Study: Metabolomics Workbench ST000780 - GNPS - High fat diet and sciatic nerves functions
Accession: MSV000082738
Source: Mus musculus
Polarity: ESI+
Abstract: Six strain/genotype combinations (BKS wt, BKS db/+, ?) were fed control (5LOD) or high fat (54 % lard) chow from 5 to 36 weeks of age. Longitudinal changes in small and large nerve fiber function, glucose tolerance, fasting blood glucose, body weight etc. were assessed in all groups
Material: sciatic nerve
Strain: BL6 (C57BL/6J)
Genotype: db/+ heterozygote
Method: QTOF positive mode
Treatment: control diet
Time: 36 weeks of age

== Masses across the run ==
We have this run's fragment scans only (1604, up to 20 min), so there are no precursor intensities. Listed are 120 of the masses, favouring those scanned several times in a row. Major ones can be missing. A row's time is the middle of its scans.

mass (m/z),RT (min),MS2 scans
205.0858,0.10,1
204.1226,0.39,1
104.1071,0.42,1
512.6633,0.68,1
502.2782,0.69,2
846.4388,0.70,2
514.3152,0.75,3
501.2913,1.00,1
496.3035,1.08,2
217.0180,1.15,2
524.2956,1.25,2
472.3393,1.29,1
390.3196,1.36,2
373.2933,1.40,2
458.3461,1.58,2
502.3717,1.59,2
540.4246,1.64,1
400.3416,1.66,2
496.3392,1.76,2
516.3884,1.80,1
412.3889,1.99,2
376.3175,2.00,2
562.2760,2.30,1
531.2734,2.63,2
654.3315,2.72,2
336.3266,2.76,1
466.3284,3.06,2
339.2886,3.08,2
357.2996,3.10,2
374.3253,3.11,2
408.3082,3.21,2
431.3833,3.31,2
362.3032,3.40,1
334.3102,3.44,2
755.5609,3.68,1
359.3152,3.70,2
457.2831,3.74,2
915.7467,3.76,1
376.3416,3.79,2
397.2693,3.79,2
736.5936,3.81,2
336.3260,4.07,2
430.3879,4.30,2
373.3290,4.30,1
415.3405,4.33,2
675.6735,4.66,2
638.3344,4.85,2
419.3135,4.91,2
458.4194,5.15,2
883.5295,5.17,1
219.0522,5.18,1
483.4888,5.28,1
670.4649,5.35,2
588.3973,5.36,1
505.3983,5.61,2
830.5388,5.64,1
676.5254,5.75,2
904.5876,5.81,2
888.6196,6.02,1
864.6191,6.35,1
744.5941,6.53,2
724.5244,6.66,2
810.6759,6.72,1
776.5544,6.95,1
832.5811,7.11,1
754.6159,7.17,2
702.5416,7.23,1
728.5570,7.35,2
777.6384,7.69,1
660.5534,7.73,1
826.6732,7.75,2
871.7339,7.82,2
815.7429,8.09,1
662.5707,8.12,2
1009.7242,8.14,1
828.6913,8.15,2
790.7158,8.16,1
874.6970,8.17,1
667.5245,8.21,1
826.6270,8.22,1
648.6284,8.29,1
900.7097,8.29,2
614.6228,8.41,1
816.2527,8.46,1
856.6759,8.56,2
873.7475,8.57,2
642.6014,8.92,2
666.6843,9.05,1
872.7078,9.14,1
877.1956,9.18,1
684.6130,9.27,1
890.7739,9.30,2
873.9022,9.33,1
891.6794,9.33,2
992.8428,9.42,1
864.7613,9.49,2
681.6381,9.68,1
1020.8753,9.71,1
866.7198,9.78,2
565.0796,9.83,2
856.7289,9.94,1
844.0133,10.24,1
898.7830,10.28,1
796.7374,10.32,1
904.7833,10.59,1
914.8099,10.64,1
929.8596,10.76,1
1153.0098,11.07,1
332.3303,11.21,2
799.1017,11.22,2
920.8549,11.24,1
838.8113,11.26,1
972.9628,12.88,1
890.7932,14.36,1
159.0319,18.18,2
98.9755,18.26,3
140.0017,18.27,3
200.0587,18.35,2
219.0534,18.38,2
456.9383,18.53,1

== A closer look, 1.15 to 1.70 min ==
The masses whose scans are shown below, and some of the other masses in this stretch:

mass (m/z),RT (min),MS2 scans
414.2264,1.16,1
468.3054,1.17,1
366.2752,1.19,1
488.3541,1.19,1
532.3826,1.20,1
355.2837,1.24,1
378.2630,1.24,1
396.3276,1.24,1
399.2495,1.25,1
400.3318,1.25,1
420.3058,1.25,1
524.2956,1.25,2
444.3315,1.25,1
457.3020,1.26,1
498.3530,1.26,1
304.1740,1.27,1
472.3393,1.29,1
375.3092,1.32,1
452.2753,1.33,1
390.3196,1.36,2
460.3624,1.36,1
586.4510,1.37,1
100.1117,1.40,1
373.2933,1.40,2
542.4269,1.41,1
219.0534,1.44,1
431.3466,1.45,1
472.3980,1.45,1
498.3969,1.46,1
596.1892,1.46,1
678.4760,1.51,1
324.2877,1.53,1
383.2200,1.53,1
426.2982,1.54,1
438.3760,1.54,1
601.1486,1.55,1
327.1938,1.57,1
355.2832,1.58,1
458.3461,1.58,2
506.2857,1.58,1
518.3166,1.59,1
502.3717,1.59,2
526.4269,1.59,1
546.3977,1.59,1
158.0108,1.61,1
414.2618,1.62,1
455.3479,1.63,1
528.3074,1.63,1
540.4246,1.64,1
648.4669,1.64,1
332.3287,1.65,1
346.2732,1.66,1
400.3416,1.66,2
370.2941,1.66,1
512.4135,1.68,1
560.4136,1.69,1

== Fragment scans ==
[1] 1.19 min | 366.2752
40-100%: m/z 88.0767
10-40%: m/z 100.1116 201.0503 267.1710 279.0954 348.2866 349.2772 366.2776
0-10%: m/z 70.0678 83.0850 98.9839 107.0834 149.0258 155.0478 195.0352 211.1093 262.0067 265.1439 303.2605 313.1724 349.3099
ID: By mass alone: 100.1116 C6H14N+, 88.0767 C4H10NO+.

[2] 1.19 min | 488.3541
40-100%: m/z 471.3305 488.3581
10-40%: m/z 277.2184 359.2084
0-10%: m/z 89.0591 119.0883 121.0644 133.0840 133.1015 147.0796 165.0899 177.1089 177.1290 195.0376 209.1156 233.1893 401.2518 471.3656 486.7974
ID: Likely CC(C)(C)CC(C)(C)c1ccc(OCCOCCOCCOCCOCCOCCO)cc1 (C26H46O7, [M+NH4]+). Confidence 0.77.
Annotated peaks: m/z 121.0644 C8H9O+; m/z 165.0899 C10H13O2+; m/z 233.1893 C16H25O+ (piece *CCOc1ccc(C(C)(C)CC(C)(C)C)cc1); m/z 359.2084 C18H31O7+ (piece *c1ccc(OCCOCCOCCOCCOCCOCCO)cc1); m/z 401.2518 C21H37O7+ (piece *C(C)(C)c1ccc(OCCOCCOCCOCCOCCOCCO)cc1); m/z 471.3305 C26H47O7+ loss of NH3; m/z 488.3581 C26H50NO7+ (precursor)
Structure candidates for C26H46O7 [M+NH4]+, most likely first: CC(C)(C)CC(C)(C)c1ccc(OCCOCCOCCOCCOCCOCCO)cc1 0.77; other 0.23

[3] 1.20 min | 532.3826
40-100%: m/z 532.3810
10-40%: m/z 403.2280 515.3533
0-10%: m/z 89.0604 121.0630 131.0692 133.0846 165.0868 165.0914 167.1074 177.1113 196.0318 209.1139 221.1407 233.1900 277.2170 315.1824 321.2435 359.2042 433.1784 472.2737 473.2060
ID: The ion is C28H54NO8+. This scan alone may not settle the call.

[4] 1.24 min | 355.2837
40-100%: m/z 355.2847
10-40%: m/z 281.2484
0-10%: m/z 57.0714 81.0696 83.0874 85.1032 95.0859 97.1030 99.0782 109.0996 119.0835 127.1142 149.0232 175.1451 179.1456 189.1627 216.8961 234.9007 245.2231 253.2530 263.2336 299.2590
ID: Ion formula probably C21H39O4+. Confidence 0.80.
Annotated peaks: m/z 81.0696 C6H9+; m/z 95.0859 C7H11+; m/z 189.1627 C14H21+; m/z 253.2530 C17H33O+ loss of C4H6O3; m/z 281.2484 C18H33O2+ loss of C3H6O2; m/z 299.2590 C18H35O3+ loss of C3H4O; m/z 355.2847 C21H39O4+ (precursor)

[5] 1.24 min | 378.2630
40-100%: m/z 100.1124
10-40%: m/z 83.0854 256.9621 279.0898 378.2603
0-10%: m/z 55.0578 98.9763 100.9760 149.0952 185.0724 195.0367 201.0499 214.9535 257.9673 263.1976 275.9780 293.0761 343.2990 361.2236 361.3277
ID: Ion C22H36NO4+, likely [M+H]+ of C22H35NO4; structure open. Confidence 0.93.
Annotated peaks: m/z 83.0854 C6H11+; m/z 100.1124 C6H14N+; m/z 378.2603 C22H36NO4+ (precursor)

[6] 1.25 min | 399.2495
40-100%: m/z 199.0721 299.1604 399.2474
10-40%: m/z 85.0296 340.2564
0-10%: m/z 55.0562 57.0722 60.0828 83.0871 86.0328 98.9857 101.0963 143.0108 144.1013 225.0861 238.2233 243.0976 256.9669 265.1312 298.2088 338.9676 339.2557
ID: [M+H]+ of C18H39O7P: Tri(butoxyethyl)phosphate, CCCCOCCOP(=O)(OCCOCCCC)OCCOCCCC. Confidence 0.95.
Annotated peaks: m/z 85.0296 C4H5O2+; m/z 101.0963 C6H13O+ (piece *CCOCCCC); m/z 143.0108 C2H8O5P+; m/z 199.0721 C6H16O5P+; m/z 299.1604 C12H28O6P+ (piece *OP(=O)(OCCOCCCC)OCCOCCCC); m/z 399.2474 C18H40O7P+ (precursor)
Structure candidates for C18H39O7P [M+H]+, most likely first: Tri(butoxyethyl)phosphate, CCCCOCCOP(=O)(OCCOCCCC)OCCOCCCC 0.95; other 0.05

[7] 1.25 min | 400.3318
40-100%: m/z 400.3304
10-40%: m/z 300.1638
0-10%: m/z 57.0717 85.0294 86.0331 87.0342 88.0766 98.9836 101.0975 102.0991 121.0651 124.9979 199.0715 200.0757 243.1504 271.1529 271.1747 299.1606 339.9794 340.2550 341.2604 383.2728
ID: Neutral losses: C3H9N to 341.2604. By mass alone: 88.0766 C4H10NO+, 85.0294 C4H5O2+.

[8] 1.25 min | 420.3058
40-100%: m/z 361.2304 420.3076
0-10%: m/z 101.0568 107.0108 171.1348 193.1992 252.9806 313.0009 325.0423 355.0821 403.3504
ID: Ion formula probably C23H43NNaO4+. This scan alone may not settle the call.

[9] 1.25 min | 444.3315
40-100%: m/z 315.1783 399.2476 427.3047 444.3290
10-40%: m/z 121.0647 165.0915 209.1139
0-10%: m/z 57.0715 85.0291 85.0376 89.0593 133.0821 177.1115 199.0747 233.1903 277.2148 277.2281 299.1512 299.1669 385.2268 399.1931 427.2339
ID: Likely CC(C)(C)CC(C)(C)c1ccc(OCCOCCOCCOCCOCCO)cc1 (C24H42O6, [M+NH4]+). Confidence 0.76.
Annotated peaks: m/z 121.0647 C8H9O+; m/z 165.0915 C10H13O2+; m/z 199.0747 C13H11O2+; m/z 233.1903 C16H25O+ (piece *CCOc1ccc(C(C)(C)CC(C)(C)C)cc1); m/z 315.1783 C16H27O6+ (piece *c1ccc(OCCOCCOCCOCCOCCO)cc1); m/z 427.3047 C24H43O6+ loss of NH3; m/z 444.3290 C24H46NO6+ (precursor)
Structure candidates for C24H42O6 [M+NH4]+, most likely first: CC(C)(C)CC(C)(C)c1ccc(OCCOCCOCCOCCOCCO)cc1 0.76; other 0.24

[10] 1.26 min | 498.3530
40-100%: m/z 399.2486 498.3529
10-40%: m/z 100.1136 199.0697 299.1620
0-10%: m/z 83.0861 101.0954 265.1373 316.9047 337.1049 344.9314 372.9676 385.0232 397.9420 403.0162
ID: Formula candidates: C24H53NO7P+ 0.27.

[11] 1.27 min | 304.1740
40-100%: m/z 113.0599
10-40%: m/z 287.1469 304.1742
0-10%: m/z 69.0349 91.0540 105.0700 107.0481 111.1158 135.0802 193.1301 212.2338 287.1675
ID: The ion is C14H26NO6+. Confidence 1.00. Class: Carboxylic acids and derivatives.
Annotated peaks: m/z 113.0599 C6H9O2+ loss of C8H17NO4; m/z 135.0802 C9H11O+; m/z 287.1469 C14H23O6+ loss of NH3; m/z 304.1742 C14H26NO6+ (precursor)

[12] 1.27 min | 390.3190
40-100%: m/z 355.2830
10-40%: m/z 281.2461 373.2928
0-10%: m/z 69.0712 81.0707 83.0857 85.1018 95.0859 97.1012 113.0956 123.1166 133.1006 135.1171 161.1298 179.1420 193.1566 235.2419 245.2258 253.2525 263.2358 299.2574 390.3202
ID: Ion C21H44NO5+, likely [M+NH4]+ of C21H40O5; structure open. Confidence 0.99.
Annotated peaks: m/z 281.2461 C18H33O2+; m/z 355.2830 C21H39O4+ loss of H2O + NH3; m/z 373.2928 C21H41O5+ loss of NH3; m/z 390.3202 C21H44NO5+ (precursor)

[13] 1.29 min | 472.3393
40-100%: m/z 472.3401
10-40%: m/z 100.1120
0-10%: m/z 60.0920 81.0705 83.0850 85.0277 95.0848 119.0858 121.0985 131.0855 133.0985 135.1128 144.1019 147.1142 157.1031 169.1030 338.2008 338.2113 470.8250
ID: Ion formula probably C29H46NO4+. Confidence 0.70.
Annotated peaks: m/z 81.0705 C6H9+; m/z 83.0850 C6H11+; m/z 85.0277 C4H5O2+; m/z 100.1120 C6H14N+; m/z 119.0858 C9H11+; m/z 131.0855 C10H11+; m/z 144.1019 C7H14NO2+; m/z 472.3401 C29H46NO4+ (precursor)

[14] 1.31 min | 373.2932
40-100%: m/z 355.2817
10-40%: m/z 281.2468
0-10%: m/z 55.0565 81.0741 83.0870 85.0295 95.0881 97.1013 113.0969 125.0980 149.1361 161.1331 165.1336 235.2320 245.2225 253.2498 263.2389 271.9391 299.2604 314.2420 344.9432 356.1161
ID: Appears at about the same time as scan 12, and the two masses fit one molecule, C21H40O5, as [M+NH4]+ there and [M+H]+ here. A weak lead: MG 18:1;O, C21H40O5, [M+H]+. Confidence 0.66.
Annotated peaks: m/z 85.0295 C4H5O2+; m/z 263.2389 C18H31O+; m/z 281.2468 C18H33O2+ loss of C3H8O3; m/z 299.2604 C18H35O3+ loss of C3H6O2; m/z 355.2817 C21H39O4+ loss of H2O

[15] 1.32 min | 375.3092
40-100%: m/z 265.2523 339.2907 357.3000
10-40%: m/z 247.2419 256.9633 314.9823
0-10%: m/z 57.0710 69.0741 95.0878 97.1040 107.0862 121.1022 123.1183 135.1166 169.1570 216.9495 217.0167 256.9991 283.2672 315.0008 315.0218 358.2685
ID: A weak lead: MG 18:0;O, C21H42O5, [M+H]+. Confidence 0.66.
Annotated peaks: m/z 107.0862 C8H11+; m/z 121.1022 C9H13+; m/z 247.2419 C18H31+; m/z 265.2523 C18H33O+; m/z 339.2907 C21H39O3+ loss of 2 H2O; m/z 357.3000 C21H41O4+ loss of H2O

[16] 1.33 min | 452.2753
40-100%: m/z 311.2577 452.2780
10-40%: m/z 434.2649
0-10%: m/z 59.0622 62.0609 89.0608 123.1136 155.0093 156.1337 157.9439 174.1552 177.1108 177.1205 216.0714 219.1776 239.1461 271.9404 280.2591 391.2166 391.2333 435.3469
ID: lysophosphatidylethanolamine; LPE 16:1; C21H42NO7P; [M+H]+. Double-bond position and branching are not determined.
Annotated peaks: m/z 311.2577 C19H35O3+ loss of C2H8NO4P; m/z 434.2649 C21H41NO6P+ loss of H2O; m/z 452.2780 C21H43NO7P+ (precursor)

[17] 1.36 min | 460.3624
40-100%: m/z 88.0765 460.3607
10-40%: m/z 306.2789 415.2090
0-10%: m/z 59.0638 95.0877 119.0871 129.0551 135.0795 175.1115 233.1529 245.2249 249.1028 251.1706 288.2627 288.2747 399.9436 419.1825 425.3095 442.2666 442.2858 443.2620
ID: Ion formula probably C25H50NO6+. The call may need more than this one scan. Confidence 0.78.
Annotated peaks: m/z 129.0551 C6H9O3+; m/z 135.0795 C9H11O+; m/z 175.1115 C12H15O+; m/z 233.1529 C15H21O2+; m/z 245.2249 C18H29+; m/z 460.3607 C25H50NO6+ (precursor)

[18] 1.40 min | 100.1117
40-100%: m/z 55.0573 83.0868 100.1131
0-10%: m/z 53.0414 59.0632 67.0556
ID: The ion is C6H14N+.

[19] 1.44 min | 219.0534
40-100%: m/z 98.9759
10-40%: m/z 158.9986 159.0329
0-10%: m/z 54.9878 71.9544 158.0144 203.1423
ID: Reads as metal adduct ion. Confidence 0.60.

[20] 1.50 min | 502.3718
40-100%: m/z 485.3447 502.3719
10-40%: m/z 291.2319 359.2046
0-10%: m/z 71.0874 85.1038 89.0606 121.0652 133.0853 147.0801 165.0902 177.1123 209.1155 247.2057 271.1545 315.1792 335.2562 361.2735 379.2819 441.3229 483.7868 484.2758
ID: Ion C27H52NO7+, likely [M+NH4]+ of C27H48O7; structure open. Confidence 0.90.
Annotated peaks: m/z 121.0652 C8H9O+; m/z 165.0902 C10H13O2+; m/z 247.2057 C17H27O+; m/z 359.2046 C18H31O7+ loss of C9H21N; m/z 485.3447 C27H49O7+ loss of NH3; m/z 502.3719 C27H52NO7+ (precursor)
Structure candidates for C27H48O7 [M+NH4]+, most likely first: CCCCCCC(C)(C)c1ccc(OCCOCCOCCOCCOCCOCCO)cc1 0.13; CCCCCCCCCc1ccc(OCCOCCOCCOCCOCCOCCO)cc1 0.12; other 0.75

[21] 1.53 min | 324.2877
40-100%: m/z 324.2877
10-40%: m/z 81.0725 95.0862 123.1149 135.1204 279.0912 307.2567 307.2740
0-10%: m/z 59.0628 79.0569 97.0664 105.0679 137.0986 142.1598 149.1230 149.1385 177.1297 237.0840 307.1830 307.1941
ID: Ion formula probably C20H38NO2+.

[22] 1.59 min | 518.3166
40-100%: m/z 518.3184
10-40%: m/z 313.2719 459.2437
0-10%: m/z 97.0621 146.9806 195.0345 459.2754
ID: The ion is C24H50NNaO7P+.

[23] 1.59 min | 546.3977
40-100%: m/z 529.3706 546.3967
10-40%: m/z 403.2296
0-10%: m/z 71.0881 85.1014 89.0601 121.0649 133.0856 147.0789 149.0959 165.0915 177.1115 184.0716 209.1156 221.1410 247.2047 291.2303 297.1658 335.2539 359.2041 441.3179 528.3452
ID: Ion C29H56NO8+, likely [M+NH4]+ of C29H52O8; structure open. Confidence 0.99.
Annotated peaks: m/z 121.0649 C8H9O+; m/z 165.0915 C10H13O2+; m/z 247.2047 C17H27O+; m/z 291.2303 C19H31O2+; m/z 529.3706 C29H53O8+ loss of NH3; m/z 546.3967 C29H56NO8+ (precursor)
Structure candidates for C29H52O8 [M+NH4]+, most likely first: CCCCCCC(C)(C)c1ccc(OCCOCCOCCOCCOCCOCCOCCO)cc1 0.31; CCCCCCCCCc1ccc(OCCOCCOCCOCCOCCOCCOCCO)cc1 0.15; CCC(C)CCC(CC)c1ccc(OCCOCCOCCOCCOCCOCCOCCO)cc1 0.05; CC(C)CCCCCCc1ccc(OCCOCCOCCOCCOCCOCCOCCO)cc1 0.04; other 0.45

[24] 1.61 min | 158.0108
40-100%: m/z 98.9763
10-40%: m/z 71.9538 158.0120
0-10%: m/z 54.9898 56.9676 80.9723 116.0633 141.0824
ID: Reads as inorganic or metal-containing ion. Confidence 0.80.

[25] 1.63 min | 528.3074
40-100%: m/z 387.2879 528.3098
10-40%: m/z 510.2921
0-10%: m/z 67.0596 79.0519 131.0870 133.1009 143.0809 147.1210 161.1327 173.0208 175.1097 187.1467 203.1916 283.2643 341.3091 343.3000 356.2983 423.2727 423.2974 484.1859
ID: Fragments are those of a lysophosphatidylethanolamine. Mass fits LPE 22:5, C27H46NO7P, as [M+H]+. Double-bond position and branching are not determined.
Annotated peaks: m/z 387.2879 C25H39O3+ loss of C2H8NO4P; m/z 528.3098 C27H47NO7P+ (precursor)

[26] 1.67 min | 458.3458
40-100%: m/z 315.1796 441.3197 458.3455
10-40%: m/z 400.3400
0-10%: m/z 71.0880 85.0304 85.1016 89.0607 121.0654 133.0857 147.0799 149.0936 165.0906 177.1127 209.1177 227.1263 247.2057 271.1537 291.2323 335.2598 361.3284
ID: The ion is C25H48NO6+. Confidence 0.99.
Annotated peaks: m/z 121.0654 C8H9O+; m/z 165.0906 C10H13O2+; m/z 209.1177 C12H17O3+; m/z 247.2057 C17H27O+; m/z 315.1796 C16H27O6+ loss of C9H21N; m/z 400.3400 C23H46NO4+ loss of C2H2O2; m/z 441.3197 C25H45O6+ loss of NH3; m/z 458.3455 C25H48NO6+ (precursor)

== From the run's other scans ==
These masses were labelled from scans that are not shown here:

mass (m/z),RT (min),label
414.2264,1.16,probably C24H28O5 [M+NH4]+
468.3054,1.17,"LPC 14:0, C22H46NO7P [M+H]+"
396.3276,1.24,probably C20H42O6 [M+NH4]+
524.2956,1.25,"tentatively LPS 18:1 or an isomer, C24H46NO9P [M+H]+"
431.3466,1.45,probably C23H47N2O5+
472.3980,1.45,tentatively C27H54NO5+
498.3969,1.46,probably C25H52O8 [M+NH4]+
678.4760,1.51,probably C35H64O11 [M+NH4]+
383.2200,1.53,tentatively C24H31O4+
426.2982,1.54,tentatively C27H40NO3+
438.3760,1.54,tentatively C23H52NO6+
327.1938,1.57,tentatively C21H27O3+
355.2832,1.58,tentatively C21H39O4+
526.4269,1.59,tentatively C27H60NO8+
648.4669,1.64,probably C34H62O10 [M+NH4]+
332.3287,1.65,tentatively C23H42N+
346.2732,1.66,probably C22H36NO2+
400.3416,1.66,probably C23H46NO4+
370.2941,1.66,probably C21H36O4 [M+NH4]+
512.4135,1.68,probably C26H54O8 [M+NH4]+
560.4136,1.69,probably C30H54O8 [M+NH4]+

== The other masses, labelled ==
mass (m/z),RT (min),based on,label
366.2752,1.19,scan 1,unlabelled
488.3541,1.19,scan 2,"likely CC(C)(C)CC(C)(C)c1ccc(OCCOCCOCCOCCOCCOCCO)cc1, C26H46O7 [M+NH4]+, usually a lab contaminant"
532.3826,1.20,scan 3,probably C28H54NO8+
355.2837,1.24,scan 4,tentatively C21H39O4+
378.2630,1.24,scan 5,probably C22H35NO4 [M+H]+
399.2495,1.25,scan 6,"Tri(butoxyethyl)phosphate, C18H39O7P [M+H]+, usually a lab contaminant"
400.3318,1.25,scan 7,unlabelled
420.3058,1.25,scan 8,tentatively C23H43NNaO4+
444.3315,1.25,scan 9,"likely CC(C)(C)CC(C)(C)c1ccc(OCCOCCOCCOCCOCCO)cc1, C24H42O6 [M+NH4]+, usually a lab contaminant"
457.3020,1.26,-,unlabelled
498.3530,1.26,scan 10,unlabelled
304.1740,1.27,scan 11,C14H26NO6+
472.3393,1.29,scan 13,tentatively C29H46NO4+
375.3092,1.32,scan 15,"tentatively MG 18:0;O, C21H42O5 [M+H]+"
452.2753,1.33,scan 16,"LPE 16:1, C21H42NO7P [M+H]+"
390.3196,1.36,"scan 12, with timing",probably [M+NH4]+ of the molecule that gives 373.2933 (tentatively MG 18:1;O)
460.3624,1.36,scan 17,tentatively C25H50NO6+
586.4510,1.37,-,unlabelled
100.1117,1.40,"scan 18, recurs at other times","probably C6H14N+ (perhaps background, or a peak's tail)"
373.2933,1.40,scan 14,"tentatively MG 18:1;O, C21H40O5 [M+H]+"
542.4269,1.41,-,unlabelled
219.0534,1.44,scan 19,probably a metal adduct ion
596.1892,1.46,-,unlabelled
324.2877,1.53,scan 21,tentatively C20H38NO2+
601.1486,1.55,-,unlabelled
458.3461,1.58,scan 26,C25H48NO6+
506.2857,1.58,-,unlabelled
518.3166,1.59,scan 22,probably C24H50NNaO7P+
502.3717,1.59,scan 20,probably C27H48O7 [M+NH4]+
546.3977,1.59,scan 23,probably C29H52O8 [M+NH4]+
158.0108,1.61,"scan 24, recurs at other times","probably an inorganic or metal-containing ion (perhaps background, or a peak's tail)"
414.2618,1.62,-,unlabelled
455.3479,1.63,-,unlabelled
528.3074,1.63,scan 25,"LPE 22:5, C27H46NO7P [M+H]+"
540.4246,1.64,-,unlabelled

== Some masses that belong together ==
- At 1.40 min, 2 masses probably come from one molecule, tentatively MG 18:1;O (C21H40O5): 373.2933 [M+H]+ and 390.3196 [M+NH4]+.